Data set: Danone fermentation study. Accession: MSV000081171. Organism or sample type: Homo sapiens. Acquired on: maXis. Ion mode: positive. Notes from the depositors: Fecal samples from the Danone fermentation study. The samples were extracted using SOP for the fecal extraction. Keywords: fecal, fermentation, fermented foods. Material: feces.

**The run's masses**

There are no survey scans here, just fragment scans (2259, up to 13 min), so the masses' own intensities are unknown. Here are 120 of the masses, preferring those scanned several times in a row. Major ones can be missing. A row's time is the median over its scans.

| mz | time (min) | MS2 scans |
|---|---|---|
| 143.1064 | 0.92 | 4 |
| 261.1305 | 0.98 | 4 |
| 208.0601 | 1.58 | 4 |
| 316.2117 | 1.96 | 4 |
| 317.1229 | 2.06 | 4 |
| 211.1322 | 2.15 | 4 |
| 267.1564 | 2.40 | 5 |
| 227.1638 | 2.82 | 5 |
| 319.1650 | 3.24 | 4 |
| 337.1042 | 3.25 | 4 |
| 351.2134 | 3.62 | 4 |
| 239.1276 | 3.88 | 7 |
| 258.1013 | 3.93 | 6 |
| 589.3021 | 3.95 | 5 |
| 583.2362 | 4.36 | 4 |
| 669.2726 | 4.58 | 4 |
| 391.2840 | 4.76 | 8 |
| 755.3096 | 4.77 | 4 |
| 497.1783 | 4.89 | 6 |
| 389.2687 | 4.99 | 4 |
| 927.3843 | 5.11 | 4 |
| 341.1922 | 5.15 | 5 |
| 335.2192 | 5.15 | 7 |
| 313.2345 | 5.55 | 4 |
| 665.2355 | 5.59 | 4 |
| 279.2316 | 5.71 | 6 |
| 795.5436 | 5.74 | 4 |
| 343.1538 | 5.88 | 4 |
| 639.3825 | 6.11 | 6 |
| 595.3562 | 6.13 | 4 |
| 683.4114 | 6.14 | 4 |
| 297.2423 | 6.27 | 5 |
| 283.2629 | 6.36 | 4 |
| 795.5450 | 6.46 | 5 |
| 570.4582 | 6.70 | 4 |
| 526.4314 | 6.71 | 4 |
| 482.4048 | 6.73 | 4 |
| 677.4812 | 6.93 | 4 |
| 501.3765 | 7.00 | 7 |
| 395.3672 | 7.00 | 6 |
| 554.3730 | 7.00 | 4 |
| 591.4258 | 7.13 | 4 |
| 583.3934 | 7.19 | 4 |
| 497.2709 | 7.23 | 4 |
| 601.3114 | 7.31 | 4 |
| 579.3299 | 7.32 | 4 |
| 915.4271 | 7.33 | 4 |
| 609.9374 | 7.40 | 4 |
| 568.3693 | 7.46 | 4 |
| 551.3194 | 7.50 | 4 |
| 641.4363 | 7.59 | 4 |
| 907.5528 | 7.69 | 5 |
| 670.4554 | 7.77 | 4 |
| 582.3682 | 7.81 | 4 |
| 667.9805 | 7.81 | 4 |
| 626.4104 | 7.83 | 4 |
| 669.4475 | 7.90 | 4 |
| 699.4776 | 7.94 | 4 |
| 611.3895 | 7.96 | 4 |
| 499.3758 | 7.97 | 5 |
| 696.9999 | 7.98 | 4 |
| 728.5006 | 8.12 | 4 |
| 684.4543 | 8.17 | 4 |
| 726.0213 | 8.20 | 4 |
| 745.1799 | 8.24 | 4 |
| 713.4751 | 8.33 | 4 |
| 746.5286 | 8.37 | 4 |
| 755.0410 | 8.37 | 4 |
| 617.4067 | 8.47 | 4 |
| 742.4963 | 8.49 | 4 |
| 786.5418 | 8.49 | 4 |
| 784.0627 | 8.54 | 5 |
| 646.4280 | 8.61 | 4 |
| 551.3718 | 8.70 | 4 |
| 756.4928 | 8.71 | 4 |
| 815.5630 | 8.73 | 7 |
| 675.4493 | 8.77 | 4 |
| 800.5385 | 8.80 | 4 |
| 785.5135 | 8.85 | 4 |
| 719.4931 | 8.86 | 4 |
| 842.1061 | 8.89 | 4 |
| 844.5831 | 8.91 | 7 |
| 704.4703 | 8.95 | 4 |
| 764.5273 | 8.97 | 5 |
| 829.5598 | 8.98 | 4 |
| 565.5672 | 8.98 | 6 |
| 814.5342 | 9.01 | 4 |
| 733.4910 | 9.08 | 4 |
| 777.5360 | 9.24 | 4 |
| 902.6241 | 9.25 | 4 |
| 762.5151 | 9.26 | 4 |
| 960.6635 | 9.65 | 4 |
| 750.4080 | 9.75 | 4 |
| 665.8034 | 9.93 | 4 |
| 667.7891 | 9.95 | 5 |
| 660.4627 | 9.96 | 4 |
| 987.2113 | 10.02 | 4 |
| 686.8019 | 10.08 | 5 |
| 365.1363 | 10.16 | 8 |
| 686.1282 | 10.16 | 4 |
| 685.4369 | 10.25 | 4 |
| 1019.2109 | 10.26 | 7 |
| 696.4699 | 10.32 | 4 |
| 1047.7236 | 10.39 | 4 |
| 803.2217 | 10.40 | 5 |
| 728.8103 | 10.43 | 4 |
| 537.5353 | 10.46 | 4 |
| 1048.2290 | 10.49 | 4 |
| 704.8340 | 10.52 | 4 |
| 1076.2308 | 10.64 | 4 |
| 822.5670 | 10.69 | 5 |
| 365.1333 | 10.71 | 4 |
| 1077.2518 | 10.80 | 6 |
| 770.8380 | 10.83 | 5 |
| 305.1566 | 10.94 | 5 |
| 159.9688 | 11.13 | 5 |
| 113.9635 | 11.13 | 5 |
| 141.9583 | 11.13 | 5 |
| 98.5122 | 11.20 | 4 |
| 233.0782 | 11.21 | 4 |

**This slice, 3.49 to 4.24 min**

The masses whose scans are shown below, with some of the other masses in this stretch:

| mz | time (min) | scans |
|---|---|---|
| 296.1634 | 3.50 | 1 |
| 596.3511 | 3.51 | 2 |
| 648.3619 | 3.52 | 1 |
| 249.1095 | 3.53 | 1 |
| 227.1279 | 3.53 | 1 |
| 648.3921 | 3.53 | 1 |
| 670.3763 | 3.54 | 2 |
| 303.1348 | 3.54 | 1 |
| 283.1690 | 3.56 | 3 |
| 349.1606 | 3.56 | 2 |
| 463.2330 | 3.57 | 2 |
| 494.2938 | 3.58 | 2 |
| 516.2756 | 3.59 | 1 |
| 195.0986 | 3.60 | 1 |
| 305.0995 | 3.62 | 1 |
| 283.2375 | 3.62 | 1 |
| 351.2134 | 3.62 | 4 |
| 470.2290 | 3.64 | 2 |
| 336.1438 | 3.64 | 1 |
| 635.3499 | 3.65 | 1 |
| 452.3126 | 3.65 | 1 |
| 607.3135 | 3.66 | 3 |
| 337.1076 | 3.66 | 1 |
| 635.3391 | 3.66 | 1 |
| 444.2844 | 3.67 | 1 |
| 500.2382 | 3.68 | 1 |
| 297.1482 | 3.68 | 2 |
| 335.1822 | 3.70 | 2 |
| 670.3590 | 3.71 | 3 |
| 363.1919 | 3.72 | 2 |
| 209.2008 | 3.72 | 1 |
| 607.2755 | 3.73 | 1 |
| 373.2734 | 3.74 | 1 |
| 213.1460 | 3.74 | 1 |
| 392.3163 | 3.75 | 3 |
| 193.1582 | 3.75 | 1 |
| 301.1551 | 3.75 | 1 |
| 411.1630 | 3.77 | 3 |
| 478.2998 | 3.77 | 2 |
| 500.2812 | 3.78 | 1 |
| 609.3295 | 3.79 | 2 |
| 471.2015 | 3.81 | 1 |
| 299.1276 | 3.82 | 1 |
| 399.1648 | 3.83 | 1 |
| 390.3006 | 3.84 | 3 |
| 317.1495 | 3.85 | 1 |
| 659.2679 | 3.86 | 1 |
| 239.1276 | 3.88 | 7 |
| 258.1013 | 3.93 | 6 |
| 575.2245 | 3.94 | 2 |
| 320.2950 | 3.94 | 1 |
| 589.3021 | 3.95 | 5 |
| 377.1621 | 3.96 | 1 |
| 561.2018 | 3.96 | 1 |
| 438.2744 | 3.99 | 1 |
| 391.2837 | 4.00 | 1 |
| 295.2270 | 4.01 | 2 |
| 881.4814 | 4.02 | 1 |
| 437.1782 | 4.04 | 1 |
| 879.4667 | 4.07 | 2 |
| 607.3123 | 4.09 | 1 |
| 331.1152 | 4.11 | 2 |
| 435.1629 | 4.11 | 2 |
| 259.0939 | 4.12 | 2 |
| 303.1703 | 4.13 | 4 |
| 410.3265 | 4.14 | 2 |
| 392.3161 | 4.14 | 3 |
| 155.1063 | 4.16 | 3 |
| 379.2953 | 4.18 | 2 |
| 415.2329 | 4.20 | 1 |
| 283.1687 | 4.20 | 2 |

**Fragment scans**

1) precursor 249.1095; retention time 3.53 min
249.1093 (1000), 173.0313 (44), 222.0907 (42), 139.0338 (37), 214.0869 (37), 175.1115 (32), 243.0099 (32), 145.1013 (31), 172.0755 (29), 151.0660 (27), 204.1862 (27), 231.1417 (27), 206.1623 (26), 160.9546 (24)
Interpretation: Best ion formula, uncertain: C12H18NaO4+. A better scan would help confirm this.

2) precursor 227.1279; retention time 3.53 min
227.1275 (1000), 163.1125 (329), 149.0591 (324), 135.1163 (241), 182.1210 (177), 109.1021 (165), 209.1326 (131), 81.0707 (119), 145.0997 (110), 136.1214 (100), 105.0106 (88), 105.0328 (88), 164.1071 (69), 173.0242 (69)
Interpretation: Best ion formula, uncertain: C12H19O4+.

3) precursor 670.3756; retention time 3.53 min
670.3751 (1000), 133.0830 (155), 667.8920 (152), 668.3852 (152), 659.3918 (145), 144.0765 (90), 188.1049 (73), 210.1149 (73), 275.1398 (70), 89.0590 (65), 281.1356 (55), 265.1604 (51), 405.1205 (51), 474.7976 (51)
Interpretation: Low-mass fragments fit 144.0765 C5H10N3O2+, 89.0590 C4H9O2+.

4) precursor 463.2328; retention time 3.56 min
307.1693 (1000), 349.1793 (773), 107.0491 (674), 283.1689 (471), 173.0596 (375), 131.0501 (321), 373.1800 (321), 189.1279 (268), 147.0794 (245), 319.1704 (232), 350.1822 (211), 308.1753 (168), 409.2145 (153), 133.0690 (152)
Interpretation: Likely formula C25H34O8 ([M+H]+, ion C25H35O8+). Confidence 0.96.
Chance of each structure for C25H34O8 [M+H]+: OCC1OC(OC(CCCCc2ccc(O)cc2)CCc2ccc(O)cc2)C(O)C(O)C1O 0.10 | none of these 0.90
Peak formulas, by exact mass: m/z 107.0491 C7H7O+ | m/z 131.0501 C9H7O+ | m/z 173.0596 C11H9O2+ | m/z 189.1279 C13H17O+ | m/z 283.1689 C19H23O2+ | m/z 319.1704 C22H23O2+ | m/z 349.1793 C23H25O3+ | m/z 373.1800 C25H25O3+

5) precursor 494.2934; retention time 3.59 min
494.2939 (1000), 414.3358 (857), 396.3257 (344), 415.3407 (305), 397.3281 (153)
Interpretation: Likely formula C27H43NO5S ([M+H]+, ion C27H44NO5S+). Confidence 0.80.
Peak formulas, by exact mass: m/z 396.3257 C27H42NO+ (H2O4S lost) | m/z 414.3358 C27H44NO2+ (SO3 lost) | m/z 494.2939 C27H44NO5S+ (precursor)

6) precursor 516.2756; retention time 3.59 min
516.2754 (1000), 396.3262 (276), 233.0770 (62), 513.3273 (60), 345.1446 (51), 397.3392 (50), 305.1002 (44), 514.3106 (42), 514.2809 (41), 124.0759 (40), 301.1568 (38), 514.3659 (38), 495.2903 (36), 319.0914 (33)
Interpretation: Comes out with scan 5, and together they fit one molecule, C27H43NO5S, as [M+H]+ there and [M+Na]+ here. The ion is then C27H43NNaO5S+.

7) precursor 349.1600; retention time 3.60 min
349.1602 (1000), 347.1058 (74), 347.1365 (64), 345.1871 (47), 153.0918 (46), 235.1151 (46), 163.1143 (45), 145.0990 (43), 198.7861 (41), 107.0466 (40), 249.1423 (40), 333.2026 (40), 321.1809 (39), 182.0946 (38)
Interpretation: Best ion formula, uncertain: C14H25N2O8+. This spectrum alone may not be enough to confirm it.

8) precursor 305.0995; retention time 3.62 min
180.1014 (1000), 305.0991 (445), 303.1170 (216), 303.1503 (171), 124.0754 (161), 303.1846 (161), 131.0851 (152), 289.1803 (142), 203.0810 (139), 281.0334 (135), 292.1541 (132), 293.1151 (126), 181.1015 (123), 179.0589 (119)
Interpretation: Low-mass fragments fit 131.0851 C10H11+.

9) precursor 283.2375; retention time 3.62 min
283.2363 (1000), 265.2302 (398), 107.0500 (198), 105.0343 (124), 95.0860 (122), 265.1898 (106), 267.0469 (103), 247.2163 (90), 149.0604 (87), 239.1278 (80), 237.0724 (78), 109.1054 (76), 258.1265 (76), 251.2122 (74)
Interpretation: Best ion formula, uncertain: C16H31N2O2+. A better scan would help confirm this.

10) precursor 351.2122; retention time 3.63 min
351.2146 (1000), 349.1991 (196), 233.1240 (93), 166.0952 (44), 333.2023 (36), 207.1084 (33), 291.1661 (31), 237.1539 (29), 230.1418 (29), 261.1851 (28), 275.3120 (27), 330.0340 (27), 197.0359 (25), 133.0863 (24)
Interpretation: Best ion formula, uncertain: C18H32NaO5+. A better scan would help confirm this.

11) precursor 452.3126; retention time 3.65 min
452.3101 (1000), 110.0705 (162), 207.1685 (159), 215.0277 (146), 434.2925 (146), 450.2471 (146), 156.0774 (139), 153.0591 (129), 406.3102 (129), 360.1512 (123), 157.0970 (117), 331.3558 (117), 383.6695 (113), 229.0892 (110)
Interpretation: The ion is C24H42N3O5+. A better scan would help confirm this.

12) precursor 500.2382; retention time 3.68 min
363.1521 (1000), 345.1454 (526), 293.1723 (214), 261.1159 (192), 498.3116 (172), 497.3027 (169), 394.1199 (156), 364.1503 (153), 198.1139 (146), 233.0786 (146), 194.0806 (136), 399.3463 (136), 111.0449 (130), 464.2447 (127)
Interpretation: Low-mass fragments fit 111.0449 C6H7O2+.

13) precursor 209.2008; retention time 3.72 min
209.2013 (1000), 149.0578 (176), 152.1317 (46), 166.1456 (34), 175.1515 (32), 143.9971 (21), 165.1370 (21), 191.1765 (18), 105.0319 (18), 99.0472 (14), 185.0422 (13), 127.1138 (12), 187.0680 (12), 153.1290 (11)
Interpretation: Best ion formula, uncertain: C13H25N2+. A better scan would help confirm this.

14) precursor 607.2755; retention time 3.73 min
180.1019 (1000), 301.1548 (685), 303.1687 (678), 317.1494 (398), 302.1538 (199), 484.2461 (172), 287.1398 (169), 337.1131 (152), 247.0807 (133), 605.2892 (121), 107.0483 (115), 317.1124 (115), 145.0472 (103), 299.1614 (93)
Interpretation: The ion is C31H43O12+. A better scan would help confirm this. Some main peaks are unassigned, so the spectrum may be mixed.

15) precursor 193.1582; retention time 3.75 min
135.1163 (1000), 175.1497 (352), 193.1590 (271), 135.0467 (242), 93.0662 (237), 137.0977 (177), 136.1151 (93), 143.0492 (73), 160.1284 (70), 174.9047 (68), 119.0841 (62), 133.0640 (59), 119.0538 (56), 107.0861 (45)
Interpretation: The ion is C13H21O+. A better scan would help confirm this.

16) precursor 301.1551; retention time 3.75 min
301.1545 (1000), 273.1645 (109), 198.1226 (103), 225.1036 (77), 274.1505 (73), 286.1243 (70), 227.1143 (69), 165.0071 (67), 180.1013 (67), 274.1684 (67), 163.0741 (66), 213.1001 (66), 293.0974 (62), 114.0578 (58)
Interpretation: Best ion formula, uncertain: C17H21N2O3+. A better scan would help confirm this.

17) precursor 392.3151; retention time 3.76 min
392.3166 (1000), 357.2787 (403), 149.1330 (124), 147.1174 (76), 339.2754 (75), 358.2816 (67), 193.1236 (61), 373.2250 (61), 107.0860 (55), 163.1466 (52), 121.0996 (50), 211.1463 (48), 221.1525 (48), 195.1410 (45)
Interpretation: The ion is C24H42NO3+. Confidence 0.98. Likely class: Steroids and steroid derivatives.
Chance of each structure: CC(CCC(=O)O)C1CCC2C3C(O)CC4CC(N)CCC4(C)C3CCC12C as [M+H]+ 0.14 | CC(CCC(=O)O)C1CCC2C3CCC4CCCCC4(C)C3CC(=O)C12C as [M+NH4]+ 0.05 | CC(CCC(=O)O)C1CCC2C3CCC4CC(O)CCC4(C)C3(N)CCC12C as [M+H]+ 0.04 | none of these 0.77
Peak formulas, by exact mass: m/z 107.0860 C8H11+ | m/z 147.1174 C11H15+ | m/z 149.1330 C11H17+ | m/z 193.1236 C12H17O2+ | m/z 221.1525 C14H21O2+ | m/z 357.2787 C24H37O2+ (H2O + NH3 lost) | m/z 392.3166 C24H42NO3+ (precursor)

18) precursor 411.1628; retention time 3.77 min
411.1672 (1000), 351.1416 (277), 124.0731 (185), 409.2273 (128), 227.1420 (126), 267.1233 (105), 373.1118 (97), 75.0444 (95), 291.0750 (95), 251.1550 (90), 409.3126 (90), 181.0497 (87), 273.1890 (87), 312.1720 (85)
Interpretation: Precursor loses C2H4O2 to 351.1416. Low-mass fragments fit 75.0444 C3H7O2+.

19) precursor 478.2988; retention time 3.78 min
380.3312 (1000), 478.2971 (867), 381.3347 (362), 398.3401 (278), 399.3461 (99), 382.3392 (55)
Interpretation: Best ion formula, uncertain: C27H44NO4S+. Confidence 0.63. Likely class: Steroids and steroid derivatives.
Peak formulas, by exact mass: m/z 380.3312 C27H42N+ (H2O4S lost) | m/z 398.3401 C27H44NO+ (SO3 lost) | m/z 478.2971 C27H44NO4S+ (precursor)

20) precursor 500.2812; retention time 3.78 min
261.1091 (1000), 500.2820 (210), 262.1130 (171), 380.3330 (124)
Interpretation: Best ion formula, uncertain: C27H43NNaO4S+. This ion alone may not settle the call. Confidence 0.69.
Peak formulas, by exact mass: m/z 261.1091 C13H18NaO4+ | m/z 500.2820 C27H43NNaO4S+ (precursor)

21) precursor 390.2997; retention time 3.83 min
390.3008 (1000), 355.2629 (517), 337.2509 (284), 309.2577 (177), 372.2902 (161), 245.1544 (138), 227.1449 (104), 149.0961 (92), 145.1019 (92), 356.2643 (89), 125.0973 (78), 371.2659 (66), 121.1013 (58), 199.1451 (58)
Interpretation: The ion is C24H40NO3+. Confidence 0.98. Likely class: Steroids and steroid derivatives.
Peak formulas, by exact mass: m/z 121.1013 C9H13+ | m/z 145.1019 C11H13+ | m/z 149.0961 C10H13O+ | m/z 245.1544 C16H21O2+ | m/z 309.2577 C23H33+ | m/z 337.2509 C24H33O+ (2 H2O + NH3 lost) | m/z 355.2629 C24H35O2+ (H2O + NH3 lost) | m/z 372.2902 C24H38NO2+ (H2O lost) | m/z 390.3008 C24H40NO3+ (precursor)

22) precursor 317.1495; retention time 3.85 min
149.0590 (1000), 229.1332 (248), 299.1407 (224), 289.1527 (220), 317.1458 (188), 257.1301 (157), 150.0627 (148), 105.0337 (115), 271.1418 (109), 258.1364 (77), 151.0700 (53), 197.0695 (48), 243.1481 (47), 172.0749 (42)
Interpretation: Likely formula C17H20N2O4 ([M+H]+, ion C17H21N2O4+). Confidence 0.76.
Peak formulas, by exact mass: m/z 105.0337 C7H5O+ | m/z 149.0590 C9H9O2+ | m/z 172.0749 C11H10NO+ | m/z 229.1332 C14H17N2O+ (C3H4O3 lost) | m/z 243.1481 C15H19N2O+ (C2H2O3 lost) | m/z 257.1301 C15H17N2O2+ (C2H4O2 lost) | m/z 299.1407 C17H19N2O3+ (H2O lost)

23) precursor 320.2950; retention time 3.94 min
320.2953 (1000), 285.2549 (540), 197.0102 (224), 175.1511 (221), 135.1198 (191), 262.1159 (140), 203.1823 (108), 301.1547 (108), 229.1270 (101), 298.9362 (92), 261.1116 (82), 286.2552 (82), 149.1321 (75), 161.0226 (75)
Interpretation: Best ion formula, uncertain: C21H38NO+.

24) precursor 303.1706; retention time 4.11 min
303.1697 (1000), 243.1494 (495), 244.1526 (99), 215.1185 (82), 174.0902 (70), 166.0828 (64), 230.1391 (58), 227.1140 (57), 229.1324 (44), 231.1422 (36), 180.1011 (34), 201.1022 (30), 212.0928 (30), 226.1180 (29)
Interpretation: Likely formula C17H22N2O3 ([M+H]+, ion C17H23N2O3+). A better scan would help confirm this. Confidence 0.74.
Peak formulas, by exact mass: m/z 180.1011 C10H14NO2+ | m/z 201.1022 C12H13N2O+ | m/z 215.1185 C13H15N2O+ (C4H8O2 lost) | m/z 229.1324 C14H17N2O+ (C3H6O2 lost) | m/z 243.1494 C15H19N2O+ (C2H4O2 lost)

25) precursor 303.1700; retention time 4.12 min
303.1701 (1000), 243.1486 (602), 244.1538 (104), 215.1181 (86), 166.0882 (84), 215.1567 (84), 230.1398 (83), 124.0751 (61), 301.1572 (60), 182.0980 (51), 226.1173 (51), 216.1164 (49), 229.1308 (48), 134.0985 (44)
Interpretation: Best ion formula, uncertain: C17H23N2O3+. Possibly formed in the source. Confidence 0.89.
Peak formulas, by exact mass: m/z 124.0751 C7H10NO+ | m/z 215.1181 C13H15N2O+ (C4H8O2 lost) | m/z 243.1486 C15H19N2O+ (C2H4O2 lost) | m/z 303.1701 C17H23N2O3+ (precursor)

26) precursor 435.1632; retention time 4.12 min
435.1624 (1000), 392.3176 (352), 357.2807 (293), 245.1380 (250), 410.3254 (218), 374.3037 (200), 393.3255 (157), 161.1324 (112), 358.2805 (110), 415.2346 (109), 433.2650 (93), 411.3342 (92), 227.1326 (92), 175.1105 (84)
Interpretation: Best ion formula, uncertain: C20H28NaO9+. A better scan would help confirm this.

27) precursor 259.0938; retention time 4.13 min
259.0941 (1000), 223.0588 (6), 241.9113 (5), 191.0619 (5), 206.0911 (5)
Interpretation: Best ion formula, uncertain: C13H16NaO4+. A better scan would help confirm this.

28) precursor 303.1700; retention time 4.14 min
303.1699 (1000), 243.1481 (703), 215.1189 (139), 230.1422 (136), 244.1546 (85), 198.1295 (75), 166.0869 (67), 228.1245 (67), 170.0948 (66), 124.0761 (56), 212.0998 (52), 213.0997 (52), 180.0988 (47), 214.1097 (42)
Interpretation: The ion is C17H23N2O3+. Confidence 0.99. Likely class: Tetrapyrroles and derivatives. Possibly formed in the source.
Peak formulas, by exact mass: m/z 124.0761 C7H10NO+ | m/z 166.0869 C9H12NO2+ | m/z 215.1189 C13H15N2O+ (C4H8O2 lost) | m/z 230.1422 C14H18N2O+• | m/z 243.1481 C15H19N2O+ (C2H4O2 lost) | m/z 303.1699 C17H23N2O3+ (precursor)

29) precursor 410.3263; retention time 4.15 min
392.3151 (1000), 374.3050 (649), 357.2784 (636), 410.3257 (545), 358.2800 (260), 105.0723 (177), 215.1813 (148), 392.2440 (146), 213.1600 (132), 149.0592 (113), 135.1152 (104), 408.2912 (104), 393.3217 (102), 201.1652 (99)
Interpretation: The ion is C24H44NO4+. Confidence 0.98.
Chance of each structure for C24H40O4 [M+NH4]+: Hyodeoxycholic acid, CC(CCC(=O)O)C1CCC2C3CC(O)C4CC(O)CCC4(C)C3CCC12C 0.12 | none of these 0.88
Peak formulas, by exact mass: m/z 149.0592 C9H9O2+ | m/z 357.2784 C24H37O2+ (2 H2O + NH3 lost) | m/z 374.3050 C24H40NO2+ (2 H2O lost) | m/z 392.3151 C24H42NO3+ (H2O lost) | m/z 393.3217 C24H43NO3+• | m/z 410.3257 C24H44NO4+ (precursor)

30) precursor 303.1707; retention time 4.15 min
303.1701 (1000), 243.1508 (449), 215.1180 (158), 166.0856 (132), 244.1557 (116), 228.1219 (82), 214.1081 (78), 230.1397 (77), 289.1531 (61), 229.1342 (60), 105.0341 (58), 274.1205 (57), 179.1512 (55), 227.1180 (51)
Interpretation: Best ion formula, uncertain: C17H23N2O3+. Possibly formed in the source. Confidence 0.68.
Peak formulas, by exact mass: m/z 105.0341 C7H5O+ | m/z 166.0856 C9H12NO2+ | m/z 215.1180 C13H15N2O+ (C4H8O2 lost) | m/z 227.1180 C14H15N2O+ (C3H8O2 lost) | m/z 229.1342 C14H17N2O+ (C3H6O2 lost) | m/z 243.1508 C15H19N2O+ (C2H4O2 lost) | m/z 289.1531 C16H21N2O3+ (CH2 lost) | m/z 303.1701 C17H23N2O3+ (precursor)

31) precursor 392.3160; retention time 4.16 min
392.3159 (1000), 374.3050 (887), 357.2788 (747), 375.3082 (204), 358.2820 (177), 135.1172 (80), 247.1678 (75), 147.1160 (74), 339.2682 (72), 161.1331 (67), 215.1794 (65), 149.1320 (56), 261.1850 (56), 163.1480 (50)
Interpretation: The ion is C24H42NO3+. Confidence 1.00. Likely class: Steroids and steroid derivatives.
Peak formulas, by exact mass: m/z 135.1172 C10H15+ | m/z 147.1160 C11H15+ | m/z 149.1320 C11H17+ | m/z 161.1331 C12H17+ | m/z 163.1480 C12H19+ | m/z 215.1794 C16H23+ | m/z 261.1850 C17H25O2+ | m/z 339.2682 C24H35O+ (2 H2O + NH3 lost) | m/z 357.2788 C24H37O2+ (H2O + NH3 lost) | m/z 374.3050 C24H40NO2+ (H2O lost) | m/z 392.3159 C24H42NO3+ (precursor)

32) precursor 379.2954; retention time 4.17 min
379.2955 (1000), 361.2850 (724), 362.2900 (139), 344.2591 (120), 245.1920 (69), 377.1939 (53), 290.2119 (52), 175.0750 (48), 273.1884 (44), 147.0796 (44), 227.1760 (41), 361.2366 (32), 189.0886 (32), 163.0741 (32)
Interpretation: Likely formula C22H38N2O3 ([M+H]+, ion C22H39N2O3+). Confidence 0.79.
Peak formulas, by exact mass: m/z 147.0796 C10H11O+ | m/z 175.0750 C11H11O2+ | m/z 227.1760 C12H23N2O2+ | m/z 290.2119 C18H28NO2+ (C4H11NO lost) | m/z 344.2591 C22H34NO2+ (H2O + NH3 lost) | m/z 361.2850 C22H37N2O2+ (H2O lost) | m/z 379.2955 C22H39N2O3+ (precursor)

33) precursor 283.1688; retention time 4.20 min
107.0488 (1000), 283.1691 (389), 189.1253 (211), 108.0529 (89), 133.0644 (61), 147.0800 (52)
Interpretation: Likely formula C19H22O2 ([M+H]+, ion C19H23O2+). A better scan would help confirm this. Confidence 0.73.
Peak formulas, by exact mass: m/z 107.0488 C7H7O+ | m/z 133.0644 C9H9O+ | m/z 147.0800 C10H11O+ | m/z 283.1691 C19H23O2+ (precursor)

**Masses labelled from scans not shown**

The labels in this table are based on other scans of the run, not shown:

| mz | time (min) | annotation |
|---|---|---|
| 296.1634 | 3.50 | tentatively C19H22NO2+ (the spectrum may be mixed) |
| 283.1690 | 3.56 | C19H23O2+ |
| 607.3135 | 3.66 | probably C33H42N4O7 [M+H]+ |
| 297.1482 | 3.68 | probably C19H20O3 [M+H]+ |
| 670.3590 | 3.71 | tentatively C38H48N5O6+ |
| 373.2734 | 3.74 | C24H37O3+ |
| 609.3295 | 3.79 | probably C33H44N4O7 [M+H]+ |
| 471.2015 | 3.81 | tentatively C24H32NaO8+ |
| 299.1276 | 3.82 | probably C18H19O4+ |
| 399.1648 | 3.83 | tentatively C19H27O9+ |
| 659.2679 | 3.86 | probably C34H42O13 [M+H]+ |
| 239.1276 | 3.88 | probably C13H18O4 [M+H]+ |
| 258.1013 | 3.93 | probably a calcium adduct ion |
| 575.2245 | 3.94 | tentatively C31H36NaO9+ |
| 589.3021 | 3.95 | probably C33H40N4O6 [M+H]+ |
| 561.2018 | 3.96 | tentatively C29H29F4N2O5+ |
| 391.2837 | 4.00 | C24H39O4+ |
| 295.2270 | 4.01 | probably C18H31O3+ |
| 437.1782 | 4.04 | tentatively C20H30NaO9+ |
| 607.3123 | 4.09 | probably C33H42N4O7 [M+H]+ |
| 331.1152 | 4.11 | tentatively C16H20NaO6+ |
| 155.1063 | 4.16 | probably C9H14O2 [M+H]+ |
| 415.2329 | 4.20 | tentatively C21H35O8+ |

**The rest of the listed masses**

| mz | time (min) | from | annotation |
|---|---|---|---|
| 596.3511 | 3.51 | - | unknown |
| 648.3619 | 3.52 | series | likely a PEG-type polymer or detergent, one of a series with steps of C2H4O |
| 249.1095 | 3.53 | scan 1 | tentatively C12H18NaO4+ |
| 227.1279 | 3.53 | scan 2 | tentatively C12H19O4+ |
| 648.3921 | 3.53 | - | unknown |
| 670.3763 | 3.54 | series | likely a PEG-type polymer or detergent, one of a series with steps of C2H4O |
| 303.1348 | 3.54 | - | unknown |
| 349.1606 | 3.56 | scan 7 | tentatively C14H25N2O8+ |
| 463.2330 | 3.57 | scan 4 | probably C25H34O8 [M+H]+ |
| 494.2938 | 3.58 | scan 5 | probably C27H43NO5S [M+H]+ |
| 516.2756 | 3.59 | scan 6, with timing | probably [M+Na]+ of the molecule that gives 494.2938 (C27H43NO5S) |
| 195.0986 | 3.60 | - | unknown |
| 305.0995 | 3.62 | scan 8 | unknown |
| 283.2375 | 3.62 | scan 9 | tentatively C16H31N2O2+ |
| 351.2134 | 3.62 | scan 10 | tentatively C18H32NaO5+ |
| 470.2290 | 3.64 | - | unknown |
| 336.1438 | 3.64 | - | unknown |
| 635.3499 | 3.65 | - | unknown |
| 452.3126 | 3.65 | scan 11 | probably C24H42N3O5+ |
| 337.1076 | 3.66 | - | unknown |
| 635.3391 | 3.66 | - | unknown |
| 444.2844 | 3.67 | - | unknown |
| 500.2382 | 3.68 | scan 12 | unknown |
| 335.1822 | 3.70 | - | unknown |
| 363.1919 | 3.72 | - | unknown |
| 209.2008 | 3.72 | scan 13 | tentatively C13H25N2+ |
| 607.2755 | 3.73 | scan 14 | probably C31H43O12+ (the spectrum may be mixed) |
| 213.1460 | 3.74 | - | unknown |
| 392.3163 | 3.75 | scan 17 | C24H42NO3+ |
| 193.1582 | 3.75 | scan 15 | probably C13H21O+ |
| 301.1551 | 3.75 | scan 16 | tentatively C17H21N2O3+ |
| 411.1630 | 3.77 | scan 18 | unknown |
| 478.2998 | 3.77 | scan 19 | tentatively C27H44NO4S+ |
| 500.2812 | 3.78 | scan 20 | tentatively C27H43NNaO4S+ |
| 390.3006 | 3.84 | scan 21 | C24H40NO3+ |
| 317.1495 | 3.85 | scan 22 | probably C17H20N2O4 [M+H]+ |
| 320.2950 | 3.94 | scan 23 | tentatively C21H38NO+ |
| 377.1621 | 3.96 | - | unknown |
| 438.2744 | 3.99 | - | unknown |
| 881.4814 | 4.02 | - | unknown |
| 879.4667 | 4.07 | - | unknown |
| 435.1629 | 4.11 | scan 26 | tentatively C20H28NaO9+ |
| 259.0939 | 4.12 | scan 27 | tentatively C13H16NaO4+ |
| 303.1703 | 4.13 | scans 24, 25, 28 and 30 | probably C17H22N2O3 [M+H]+ |
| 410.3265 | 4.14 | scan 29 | C24H44NO4+ |
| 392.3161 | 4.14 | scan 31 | C24H42NO3+ |
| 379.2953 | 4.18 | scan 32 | probably C22H38N2O3 [M+H]+ |
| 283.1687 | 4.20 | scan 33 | probably C19H22O2 [M+H]+ |

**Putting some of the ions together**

- At 3.58 min, 2 masses probably come from one molecule, C27H43NO5S: 494.2938 [M+H]+ and 516.2756 [M+Na]+.